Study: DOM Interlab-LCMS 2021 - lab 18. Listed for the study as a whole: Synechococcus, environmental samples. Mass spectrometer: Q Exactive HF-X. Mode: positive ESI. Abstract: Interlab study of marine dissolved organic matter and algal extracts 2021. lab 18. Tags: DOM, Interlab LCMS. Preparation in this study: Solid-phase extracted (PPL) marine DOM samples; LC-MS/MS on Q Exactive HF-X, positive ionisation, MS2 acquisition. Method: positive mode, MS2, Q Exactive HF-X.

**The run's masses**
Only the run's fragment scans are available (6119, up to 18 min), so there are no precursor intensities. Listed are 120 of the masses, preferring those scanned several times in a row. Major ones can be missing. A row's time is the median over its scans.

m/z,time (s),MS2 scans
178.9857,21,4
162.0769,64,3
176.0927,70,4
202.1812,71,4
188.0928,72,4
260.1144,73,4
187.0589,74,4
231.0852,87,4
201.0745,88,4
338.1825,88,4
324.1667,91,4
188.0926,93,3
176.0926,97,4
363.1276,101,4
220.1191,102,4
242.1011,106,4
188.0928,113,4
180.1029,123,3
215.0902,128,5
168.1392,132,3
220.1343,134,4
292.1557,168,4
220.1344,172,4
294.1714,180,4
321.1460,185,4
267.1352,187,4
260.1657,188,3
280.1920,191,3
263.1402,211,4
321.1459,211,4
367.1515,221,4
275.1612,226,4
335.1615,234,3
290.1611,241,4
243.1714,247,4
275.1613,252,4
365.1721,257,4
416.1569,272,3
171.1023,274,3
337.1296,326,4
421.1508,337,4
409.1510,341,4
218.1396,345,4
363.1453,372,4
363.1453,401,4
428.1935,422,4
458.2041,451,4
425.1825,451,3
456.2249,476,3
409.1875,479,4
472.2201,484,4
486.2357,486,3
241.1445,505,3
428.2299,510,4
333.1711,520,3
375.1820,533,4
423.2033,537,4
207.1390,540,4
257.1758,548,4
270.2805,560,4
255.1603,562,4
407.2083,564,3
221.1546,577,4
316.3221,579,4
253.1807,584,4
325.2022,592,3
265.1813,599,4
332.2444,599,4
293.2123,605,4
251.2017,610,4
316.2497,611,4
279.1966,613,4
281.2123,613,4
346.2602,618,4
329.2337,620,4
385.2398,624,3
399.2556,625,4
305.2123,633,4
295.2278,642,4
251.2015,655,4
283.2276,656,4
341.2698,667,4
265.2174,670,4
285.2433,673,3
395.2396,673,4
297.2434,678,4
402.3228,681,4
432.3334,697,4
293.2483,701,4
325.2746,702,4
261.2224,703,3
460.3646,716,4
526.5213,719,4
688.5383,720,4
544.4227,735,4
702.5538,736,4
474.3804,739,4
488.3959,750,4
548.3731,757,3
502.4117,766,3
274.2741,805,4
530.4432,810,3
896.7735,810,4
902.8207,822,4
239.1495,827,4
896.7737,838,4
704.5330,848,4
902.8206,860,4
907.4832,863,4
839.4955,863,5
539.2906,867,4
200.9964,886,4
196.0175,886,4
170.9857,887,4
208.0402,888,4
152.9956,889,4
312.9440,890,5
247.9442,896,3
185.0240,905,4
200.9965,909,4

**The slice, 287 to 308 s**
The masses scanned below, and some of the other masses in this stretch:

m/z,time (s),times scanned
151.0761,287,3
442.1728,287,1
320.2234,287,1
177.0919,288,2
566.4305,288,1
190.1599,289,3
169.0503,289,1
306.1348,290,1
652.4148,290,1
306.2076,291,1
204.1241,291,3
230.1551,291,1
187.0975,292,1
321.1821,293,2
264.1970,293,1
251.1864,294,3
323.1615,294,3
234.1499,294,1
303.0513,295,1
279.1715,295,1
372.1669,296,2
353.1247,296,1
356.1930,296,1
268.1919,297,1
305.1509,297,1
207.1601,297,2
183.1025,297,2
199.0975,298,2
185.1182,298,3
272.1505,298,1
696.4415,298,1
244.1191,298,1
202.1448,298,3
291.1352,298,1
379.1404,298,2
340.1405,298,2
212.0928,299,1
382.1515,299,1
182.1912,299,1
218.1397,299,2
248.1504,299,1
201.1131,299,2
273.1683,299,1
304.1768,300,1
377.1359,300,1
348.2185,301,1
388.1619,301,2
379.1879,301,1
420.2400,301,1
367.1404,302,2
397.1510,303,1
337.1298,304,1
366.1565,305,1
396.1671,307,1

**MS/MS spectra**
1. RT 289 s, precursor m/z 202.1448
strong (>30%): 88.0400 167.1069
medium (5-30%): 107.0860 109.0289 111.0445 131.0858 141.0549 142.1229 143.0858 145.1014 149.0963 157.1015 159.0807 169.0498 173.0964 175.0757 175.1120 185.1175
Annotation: Ion C10H20NO3+, likely [M+H]+ of C10H19NO3; structure open.
Ranked candidates for C10H19NO3 [M+H]+:
3-amino-5-oxodecanoic acid, CCCCCC(=O)CC(N)CC(=O)O 11%
none of these 89%
Fragment ions:
88.0400 = C3H6NO2+
107.0860 = C8H11+
109.0289 = C6H5O2+
111.0445 = C6H7O2+
131.0858 = C10H11+
142.1229 = C8H16NO+ loss of C2H4O2
149.0963 = C10H13O+ loss of 2 H2O + NH3
167.1069 = C10H15O2+ loss of H2O + NH3
185.1175 = C10H17O3+ loss of NH3

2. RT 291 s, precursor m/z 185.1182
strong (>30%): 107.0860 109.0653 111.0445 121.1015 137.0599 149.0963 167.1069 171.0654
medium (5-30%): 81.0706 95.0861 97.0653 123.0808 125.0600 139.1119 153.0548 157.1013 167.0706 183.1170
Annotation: Ion formula C10H17O3+; adduct and structure open.
Fragment ions:
81.0706 = C6H9+
95.0861 = C7H11+ loss of C3H6O3
97.0653 = C6H9O+ loss of C4H8O2
107.0860 = C8H11+ loss of C2H6O3
109.0653 = C7H9O+ loss of C3H8O2
111.0445 = C6H7O2+ loss of C4H10O
121.1015 = C9H13+ loss of CH2O2 + H2O
123.0808 = C8H11O+ loss of C2H6O2
125.0600 = C7H9O2+ loss of C3H8O
137.0599 = C8H9O2+
139.1119 = C9H15O+ loss of CH2O2
149.0963 = C10H13O+ loss of 2 H2O
167.1069 = C10H15O2+ loss of H2O

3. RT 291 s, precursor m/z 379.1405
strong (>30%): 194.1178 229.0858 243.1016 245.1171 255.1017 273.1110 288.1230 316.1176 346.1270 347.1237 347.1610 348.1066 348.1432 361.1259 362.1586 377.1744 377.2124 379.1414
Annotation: Tentative composition C19H23O8+.

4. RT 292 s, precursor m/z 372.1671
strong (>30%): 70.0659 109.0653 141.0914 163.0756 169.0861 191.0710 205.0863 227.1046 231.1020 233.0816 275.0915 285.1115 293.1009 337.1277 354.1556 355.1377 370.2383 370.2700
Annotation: Ion formula C17H26NO8+; adduct and structure open.
Fragment ions:
109.0653 = C7H9O+
141.0914 = C8H13O2+
163.0756 = C10H11O2+
169.0861 = C9H13O3+
191.0710 = C11H11O3+
205.0863 = C12H13O3+
231.1020 = C14H15O3+
275.0915 = C15H15O5+
337.1277 = C17H21O7+ loss of H2O + NH3
354.1556 = C17H24NO7+ loss of H2O
355.1377 = C17H23O8+ loss of NH3

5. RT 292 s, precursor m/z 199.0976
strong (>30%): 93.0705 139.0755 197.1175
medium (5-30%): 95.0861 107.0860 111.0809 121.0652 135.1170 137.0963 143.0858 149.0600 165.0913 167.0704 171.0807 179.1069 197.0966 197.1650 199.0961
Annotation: Ion C10H15O4+, likely [M+H]+ of C10H14O4; structure open.
Fragment ions:
93.0705 = C7H9+
95.0861 = C7H11+
107.0860 = C8H11+ loss of C2H4O4
111.0809 = C7H11O+ loss of C3H4O3
121.0652 = C8H9O+ loss of C2H6O3
137.0963 = C9H13O+ loss of CH2O3
139.0755 = C8H11O2+ loss of C2H4O2
149.0600 = C9H9O2+
167.0704 = C9H11O3+ loss of CH4O
199.0961 = precursor

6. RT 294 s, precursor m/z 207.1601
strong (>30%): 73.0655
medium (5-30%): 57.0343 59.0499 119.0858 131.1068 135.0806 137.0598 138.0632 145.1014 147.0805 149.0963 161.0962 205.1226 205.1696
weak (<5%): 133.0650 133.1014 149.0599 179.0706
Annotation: Ion C10H23O4+, likely [M+H]+ of C10H22O4; structure open. Class: Organooxygen compounds.
Ranked candidates for C10H22O4 [M+H]+:
COCC(C)OCC(C)OCC(C)O 18%
2-[2-(2-methoxypropoxy)propoxy]propan-1-ol, COC(C)COC(C)COC(C)CO 5%
none of these 77%
Fragment ions:
57.0343 = C3H5O+
59.0499 = C3H7O+
73.0655 = C4H9O+
119.0858 = C9H11+
131.1068 = C7H15O2+ loss of C3H8O2

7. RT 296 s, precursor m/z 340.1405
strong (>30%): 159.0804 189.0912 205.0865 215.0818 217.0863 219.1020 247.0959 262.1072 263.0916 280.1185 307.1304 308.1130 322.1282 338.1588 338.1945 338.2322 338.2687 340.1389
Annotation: Ion formula C16H22NO7+; adduct and structure open.
Fragment ions:
159.0804 = C11H11O+
189.0912 = C12H13O2+
205.0865 = C12H13O3+
217.0863 = C13H13O3+
219.1020 = C13H15O3+
247.0959 = C14H15O4+ loss of C2H7NO3
262.1072 = C14H16NO4+ loss of C2H6O3
263.0916 = C14H15O5+ loss of C2H7NO2
280.1185 = C14H18NO5+ loss of C2H4O2
308.1130 = C15H18NO6+ loss of CH4O
322.1282 = C16H20NO6+ loss of H2O
340.1389 = precursor

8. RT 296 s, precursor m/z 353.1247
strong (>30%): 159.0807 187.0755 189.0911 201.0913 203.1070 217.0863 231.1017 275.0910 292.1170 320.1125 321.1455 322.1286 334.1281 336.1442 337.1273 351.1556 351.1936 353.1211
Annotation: Tentative composition C17H21O8+.
Fragment ions:
159.0807 = C11H11O+
187.0755 = C12H11O2+
189.0911 = C12H13O2+
201.0913 = C13H13O2+
203.1070 = C13H15O2+
217.0863 = C13H13O3+
231.1017 = C14H15O3+
275.0910 = C15H15O5+ loss of C2H6O3
353.1211 = precursor

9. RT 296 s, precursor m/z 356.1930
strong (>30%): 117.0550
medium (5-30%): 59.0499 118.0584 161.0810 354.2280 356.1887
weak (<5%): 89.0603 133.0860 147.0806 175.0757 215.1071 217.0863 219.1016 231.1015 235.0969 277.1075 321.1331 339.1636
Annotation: Tentative composition C14H30NO9+.
Ranked candidates for C14H26O9 [M+NH4]+:
O=C(O)CCOCCOCCOCCOCCOCCC(=O)O 29%
none of these 71%
Fragment ions:
59.0499 = C3H7O+
89.0603 = C4H9O2+
117.0550 = C5H9O3+
161.0810 = C7H13O4+
356.1887 = precursor

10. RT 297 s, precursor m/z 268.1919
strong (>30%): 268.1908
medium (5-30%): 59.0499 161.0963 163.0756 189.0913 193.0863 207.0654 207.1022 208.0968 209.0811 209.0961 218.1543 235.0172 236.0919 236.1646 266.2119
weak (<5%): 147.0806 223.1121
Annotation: Ion formula C15H26NO3+; adduct and structure open.

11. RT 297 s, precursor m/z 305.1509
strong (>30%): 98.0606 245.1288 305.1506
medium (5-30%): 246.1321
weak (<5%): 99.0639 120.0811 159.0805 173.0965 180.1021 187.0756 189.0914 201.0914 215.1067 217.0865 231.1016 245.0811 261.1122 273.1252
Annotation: Ion C16H21N2O4+, likely [M+H]+ of C16H20N2O4; structure open. Class: Carboxylic acids and derivatives.
Ranked candidates:
CNC(CCC(=O)O)C(=O)NC(Cc1ccccc1)C(=O)OC as [M+H-H2O]+ 8%
COC(=O)C(Cc1ccccc1)NC(=O)C1CCC(=O)N1C as [M+H]+ (in silico) 3%
none of these 89%
Fragment ions:
98.0606 = C5H8NO+
120.0811 = C8H10N+
173.0965 = C12H13O+
187.0756 = C12H11O2+
201.0914 = C13H13O2+
217.0865 = C13H13O3+ loss of C3H8N2O
245.0811 = C14H13O4+ loss of C2H8N2
245.1288 = C14H17N2O2+ loss of C2H4O2
305.1506 = precursor

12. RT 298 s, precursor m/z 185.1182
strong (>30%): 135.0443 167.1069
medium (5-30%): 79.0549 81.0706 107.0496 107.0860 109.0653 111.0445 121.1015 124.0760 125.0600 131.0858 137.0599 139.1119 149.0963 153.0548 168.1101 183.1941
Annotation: Ion C10H17O3+, likely [M+H]+ of C10H16O3; structure open. A better scan would help confirm this.
Fragment ions:
79.0549 = C6H7+
81.0706 = C6H9+
107.0496 = C7H7O+
107.0860 = C8H11+ loss of C2H6O3
109.0653 = C7H9O+ loss of C3H8O2
111.0445 = C6H7O2+ loss of C4H10O
121.1015 = C9H13+ loss of CH2O2 + H2O
125.0600 = C7H9O2+ loss of C3H8O
131.0858 = C10H11+ loss of 3 H2O
137.0599 = C8H9O2+
139.1119 = C9H15O+ loss of CH2O2
149.0963 = C10H13O+ loss of 2 H2O
167.1069 = C10H15O2+ loss of H2O

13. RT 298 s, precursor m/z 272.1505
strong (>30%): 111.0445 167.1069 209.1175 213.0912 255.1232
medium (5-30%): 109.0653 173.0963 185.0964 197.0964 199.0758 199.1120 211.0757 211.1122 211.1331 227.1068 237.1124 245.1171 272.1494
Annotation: Ion C13H22NO5+, likely [M+NH4]+ of C13H18O5; structure open.
Fragment ions:
109.0653 = C7H9O+
111.0445 = C6H7O2+
167.1069 = C10H15O2+
173.0963 = C12H13O+
209.1175 = C12H17O3+ loss of CH5NO2
211.1331 = C12H19O3+ loss of CH3NO2
237.1124 = C13H17O4+ loss of H2O + NH3
255.1232 = C13H19O5+ loss of NH3
272.1494 = precursor

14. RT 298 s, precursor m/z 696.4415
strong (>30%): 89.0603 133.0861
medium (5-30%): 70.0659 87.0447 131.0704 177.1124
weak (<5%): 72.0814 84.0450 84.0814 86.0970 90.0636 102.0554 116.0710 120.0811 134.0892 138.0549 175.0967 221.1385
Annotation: Likely HO-PEG15-OH, OCCOCCOCCOCCOCCOCCOCCOCCOCCOCCOCCOCCOCCOCCOCCO (C30H62O16, [M+NH4]+). Class: Organooxygen compounds.
Ranked candidates for C30H62O16 [M+NH4]+:
HO-PEG15-OH, OCCOCCOCCOCCOCCOCCOCCOCCOCCOCCOCCOCCOCCOCCOCCO 85%
none of these 15%
Fragment ions:
87.0447 = C4H7O2+
89.0603 = C4H9O2+ (*CCOCCO)
131.0704 = C6H11O3+
133.0861 = C6H13O3+ (*CCOCCOCCO)
177.1124 = C8H17O4+ (*CCOCCOCCOCCO)
221.1385 = C10H21O5+ (*CCOCCOCCOCCOCCO)

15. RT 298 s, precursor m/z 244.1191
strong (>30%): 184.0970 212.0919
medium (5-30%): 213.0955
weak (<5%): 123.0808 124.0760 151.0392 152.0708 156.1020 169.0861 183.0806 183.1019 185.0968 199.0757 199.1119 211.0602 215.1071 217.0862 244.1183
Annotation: Ion C11H18NO5+, likely [M+H]+ of C11H17NO5; structure open.
Fragment ions:
124.0760 = C7H10NO+
152.0708 = C8H10NO2+ loss of C3H8O3
156.1020 = C8H14NO2+ loss of C3H4O3
184.0970 = C9H14NO3+ loss of C2H4O2
212.0919 = C10H14NO4+ loss of CH4O
244.1183 = precursor

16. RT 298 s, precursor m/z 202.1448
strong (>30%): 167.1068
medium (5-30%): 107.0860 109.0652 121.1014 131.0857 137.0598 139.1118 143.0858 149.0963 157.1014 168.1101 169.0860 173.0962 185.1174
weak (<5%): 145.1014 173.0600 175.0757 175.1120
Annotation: Ion C10H20NO3+, likely [M+NH4]+ of C10H16O3; structure open.
Fragment ions:
107.0860 = C8H11+
109.0652 = C7H9O+
121.1014 = C9H13+
131.0857 = C10H11+
139.1118 = C9H15O+ loss of CH5NO2
149.0963 = C10H13O+ loss of 2 H2O + NH3
167.1068 = C10H15O2+ loss of H2O + NH3
185.1174 = C10H17O3+ loss of NH3

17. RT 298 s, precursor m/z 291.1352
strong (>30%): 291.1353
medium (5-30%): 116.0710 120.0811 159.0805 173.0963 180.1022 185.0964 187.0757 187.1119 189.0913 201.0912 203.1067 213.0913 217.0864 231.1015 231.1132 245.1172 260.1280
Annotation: Ion C15H19N2O4+, likely [M+H]+ of C15H18N2O4; structure open.
Fragment ions:
116.0710 = C5H10NO2+
120.0811 = C8H10N+
159.0805 = C11H11O+
173.0963 = C12H13O+
180.1022 = C10H14NO2+
185.0964 = C13H13O+
187.0757 = C12H11O2+
187.1119 = C13H15O+
189.0913 = C12H13O2+
201.0912 = C13H13O2+ loss of C2H6N2O2
203.1067 = C13H15O2+ loss of C2H4N2O2
213.0913 = C14H13O2+ loss of CH6N2O2
217.0864 = C13H13O3+ loss of C2H6N2O
231.1015 = C14H15O3+ loss of CH4N2O
231.1132 = C13H15N2O2+ loss of C2H4O2
291.1353 = precursor

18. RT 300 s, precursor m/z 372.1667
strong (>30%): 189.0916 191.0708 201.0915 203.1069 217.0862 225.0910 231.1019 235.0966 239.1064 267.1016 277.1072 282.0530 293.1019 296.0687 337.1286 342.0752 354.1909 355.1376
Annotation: Ion C17H26NO8+, likely [M+NH4]+ of C17H22O8; structure open. A better scan would help confirm this.
Ranked candidates for C17H22O8 [M+NH4]+:
Fusarenon X, CC(=O)OC1C(O)C2OC3C=C(C)C(=O)C(O)C3(CO)C1(C)C21CO1 31%
none of these 69%
Fragment ions:
189.0916 = C12H13O2+
191.0708 = C11H11O3+
201.0915 = C13H13O2+
203.1069 = C13H15O2+
225.0910 = C15H13O2+
231.1019 = C14H15O3+
235.0966 = C13H15O4+
239.1064 = C16H15O2+
277.1072 = C15H17O5+
293.1019 = C15H17O6+
337.1286 = C17H21O7+ loss of H2O + NH3
355.1376 = C17H23O8+ loss of NH3

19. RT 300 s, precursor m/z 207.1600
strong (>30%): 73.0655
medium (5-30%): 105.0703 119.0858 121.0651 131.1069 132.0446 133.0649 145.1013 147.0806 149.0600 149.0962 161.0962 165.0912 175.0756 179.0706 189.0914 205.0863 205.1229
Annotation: Ion C10H23O4+, likely [M+H]+ of C10H22O4; structure open. Class: Organooxygen compounds.
Ranked candidates for C10H22O4 [M+H]+:
COCC(C)OCC(C)OCC(C)O 22%
2-[2-(2-methoxypropoxy)propoxy]propan-1-ol, COC(C)COC(C)COC(C)CO 3%
none of these 75%
Fragment ions:
73.0655 = C4H9O+
105.0703 = C8H9+
119.0858 = C9H11+
131.1069 = C7H15O2+ loss of C3H8O2

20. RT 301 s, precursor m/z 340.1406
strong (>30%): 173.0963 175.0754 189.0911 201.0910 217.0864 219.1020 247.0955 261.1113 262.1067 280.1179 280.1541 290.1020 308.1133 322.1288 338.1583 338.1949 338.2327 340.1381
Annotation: Ion formula C16H22NO7+; adduct and structure open.
Fragment ions:
173.0963 = C12H13O+
175.0754 = C11H11O2+
189.0911 = C12H13O2+
201.0910 = C13H13O2+
217.0864 = C13H13O3+
219.1020 = C13H15O3+
261.1113 = C15H17O4+ loss of CH5NO3
262.1067 = C14H16NO4+ loss of C2H6O3
280.1179 = C14H18NO5+ loss of C2H4O2
290.1020 = C15H16NO5+
308.1133 = C15H18NO6+ loss of CH4O
322.1288 = C16H20NO6+ loss of H2O
340.1381 = precursor

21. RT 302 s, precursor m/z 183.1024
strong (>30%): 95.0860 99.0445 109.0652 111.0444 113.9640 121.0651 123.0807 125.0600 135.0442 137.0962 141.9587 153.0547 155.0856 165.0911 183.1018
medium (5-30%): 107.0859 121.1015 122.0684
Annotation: Ion formula C10H15O3+; adduct and structure open.
Fragment ions:
95.0860 = C7H11+ loss of C3H4O3
99.0445 = C5H7O2+ loss of C5H8O
107.0859 = C8H11+ loss of C2H4O3
109.0652 = C7H9O+ loss of C3H6O2
111.0444 = C6H7O2+ loss of C4H8O
121.0651 = C8H9O+ loss of C2H6O2
121.1015 = C9H13+ loss of CH2O3
123.0807 = C8H11O+ loss of C2H4O2
125.0600 = C7H9O2+ loss of C3H6O
135.0442 = C8H7O2+
137.0962 = C9H13O+ loss of CH2O2
153.0547 = C8H9O3+ loss of C2H6
165.0911 = C10H13O2+ loss of H2O
183.1018 = precursor

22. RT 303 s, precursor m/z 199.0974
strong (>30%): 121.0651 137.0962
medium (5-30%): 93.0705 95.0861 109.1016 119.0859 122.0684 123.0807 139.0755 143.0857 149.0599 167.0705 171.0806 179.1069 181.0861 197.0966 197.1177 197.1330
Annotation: Ion C10H15O4+, likely [M+H]+ of C10H14O4; structure open.
Fragment ions:
93.0705 = C7H9+
95.0861 = C7H11+
109.1016 = C8H13+ loss of C2H2O4
119.0859 = C9H11+ loss of CH4O4
121.0651 = C8H9O+ loss of C2H6O3
123.0807 = C8H11O+ loss of C2H4O3
137.0962 = C9H13O+ loss of CH2O3
139.0755 = C8H11O2+ loss of C2H4O2
149.0599 = C9H9O2+
167.0705 = C9H11O3+ loss of CH4O
181.0861 = C10H13O3+ loss of H2O

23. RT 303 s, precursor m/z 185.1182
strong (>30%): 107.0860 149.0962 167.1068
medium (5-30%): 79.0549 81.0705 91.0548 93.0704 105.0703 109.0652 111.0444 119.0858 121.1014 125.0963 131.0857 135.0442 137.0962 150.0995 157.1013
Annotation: Ion formula C10H17O3+; adduct and structure open.
Fragment ions:
79.0549 = C6H7+
81.0705 = C6H9+
91.0548 = C7H7+
93.0704 = C7H9+ loss of C3H8O3
105.0703 = C8H9+
107.0860 = C8H11+ loss of C2H6O3
109.0652 = C7H9O+ loss of C3H8O2
111.0444 = C6H7O2+ loss of C4H10O
119.0858 = C9H11+
121.1014 = C9H13+ loss of CH2O2 + H2O
125.0963 = C8H13O+ loss of C2H4O2
131.0857 = C10H11+ loss of 3 H2O
137.0962 = C9H13O+ loss of CH4O2
149.0962 = C10H13O+ loss of 2 H2O
167.1068 = C10H15O2+ loss of H2O

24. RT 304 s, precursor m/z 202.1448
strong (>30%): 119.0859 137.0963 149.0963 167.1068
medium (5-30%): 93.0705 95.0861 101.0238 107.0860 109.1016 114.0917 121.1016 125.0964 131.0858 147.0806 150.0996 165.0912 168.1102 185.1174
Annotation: Ion C10H20NO3+, likely [M+NH4]+ of C10H16O3; structure open.
Fragment ions:
93.0705 = C7H9+
95.0861 = C7H11+
101.0238 = C4H5O3+
107.0860 = C8H11+
109.1016 = C8H13+ loss of C2H7NO3
119.0859 = C9H11+
121.1016 = C9H13+
125.0964 = C8H13O+ loss of C2H7NO2
131.0858 = C10H11+
137.0963 = C9H13O+
149.0963 = C10H13O+ loss of 2 H2O + NH3
167.1068 = C10H15O2+ loss of H2O + NH3
185.1174 = C10H17O3+ loss of NH3

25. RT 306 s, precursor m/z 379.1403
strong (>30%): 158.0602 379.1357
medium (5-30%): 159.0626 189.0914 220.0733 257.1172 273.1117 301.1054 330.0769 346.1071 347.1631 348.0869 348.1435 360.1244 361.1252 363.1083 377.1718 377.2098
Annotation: Ion formula C19H23O8+; adduct and structure open. A better scan would help confirm this.

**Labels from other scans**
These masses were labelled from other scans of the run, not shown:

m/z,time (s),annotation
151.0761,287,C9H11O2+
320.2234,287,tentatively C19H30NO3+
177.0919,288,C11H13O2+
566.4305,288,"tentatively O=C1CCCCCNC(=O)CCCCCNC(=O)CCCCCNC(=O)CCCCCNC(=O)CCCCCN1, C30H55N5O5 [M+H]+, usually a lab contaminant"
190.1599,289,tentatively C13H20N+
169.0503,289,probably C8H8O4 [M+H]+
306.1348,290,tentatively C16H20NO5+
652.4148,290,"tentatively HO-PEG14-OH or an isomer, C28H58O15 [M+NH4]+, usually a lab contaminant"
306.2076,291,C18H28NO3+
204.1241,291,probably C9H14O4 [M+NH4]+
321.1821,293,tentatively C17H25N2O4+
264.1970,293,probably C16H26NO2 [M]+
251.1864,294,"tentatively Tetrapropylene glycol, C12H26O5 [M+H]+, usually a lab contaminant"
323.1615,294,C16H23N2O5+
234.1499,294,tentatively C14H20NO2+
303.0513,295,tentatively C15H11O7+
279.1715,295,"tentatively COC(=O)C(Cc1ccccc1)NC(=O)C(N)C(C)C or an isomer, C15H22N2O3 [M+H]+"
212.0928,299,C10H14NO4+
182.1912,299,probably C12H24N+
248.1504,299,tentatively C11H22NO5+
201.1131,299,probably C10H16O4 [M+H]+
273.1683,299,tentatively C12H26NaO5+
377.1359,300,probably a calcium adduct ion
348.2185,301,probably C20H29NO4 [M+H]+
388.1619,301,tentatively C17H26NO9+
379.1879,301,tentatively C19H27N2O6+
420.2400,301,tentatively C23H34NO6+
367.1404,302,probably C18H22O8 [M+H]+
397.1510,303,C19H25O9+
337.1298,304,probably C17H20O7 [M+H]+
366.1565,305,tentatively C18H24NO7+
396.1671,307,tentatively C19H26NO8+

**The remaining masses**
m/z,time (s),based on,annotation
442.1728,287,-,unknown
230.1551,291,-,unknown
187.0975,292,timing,probably [M+H]+ of the molecule that gives 204.1241 (C9H14O4)
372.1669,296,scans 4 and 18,probably C17H22O8 [M+NH4]+
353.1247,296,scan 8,tentatively C17H21O8+
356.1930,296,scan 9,tentatively C14H30NO9+
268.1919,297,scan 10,probably C15H26NO3+
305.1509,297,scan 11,probably C16H20N2O4 [M+H]+
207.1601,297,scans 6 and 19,probably C10H22O4 [M+H]+
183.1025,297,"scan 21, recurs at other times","C10H15O3+ (perhaps background, or a peak's tail)"
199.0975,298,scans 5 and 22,probably C10H14O4 [M+H]+
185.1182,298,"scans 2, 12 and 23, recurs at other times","probably C10H16O3 [M+H]+ (perhaps background, or a peak's tail)"
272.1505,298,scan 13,probably C13H18O5 [M+NH4]+
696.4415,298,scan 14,"likely HO-PEG15-OH, C30H62O16 [M+NH4]+, usually a lab contaminant"
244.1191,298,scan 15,probably C11H17NO5 [M+H]+
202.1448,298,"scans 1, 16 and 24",probably C10H19NO3 [M+H]+
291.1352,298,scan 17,probably C15H18N2O4 [M+H]+
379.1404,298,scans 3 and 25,tentatively C19H23O8+
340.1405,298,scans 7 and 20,C16H22NO7+
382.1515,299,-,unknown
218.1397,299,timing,probably [M+NH4]+ of the molecule that gives 201.1131 (C10H16O4)
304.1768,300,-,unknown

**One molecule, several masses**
- At 291 s, 2 masses probably come from one molecule, C9H14O4: 204.1241 [M+NH4]+ and 187.0975 [M+H]+.
- At 299 s, 2 masses probably come from one molecule, C10H16O4: 201.1131 [M+H]+ and 218.1397 [M+NH4]+.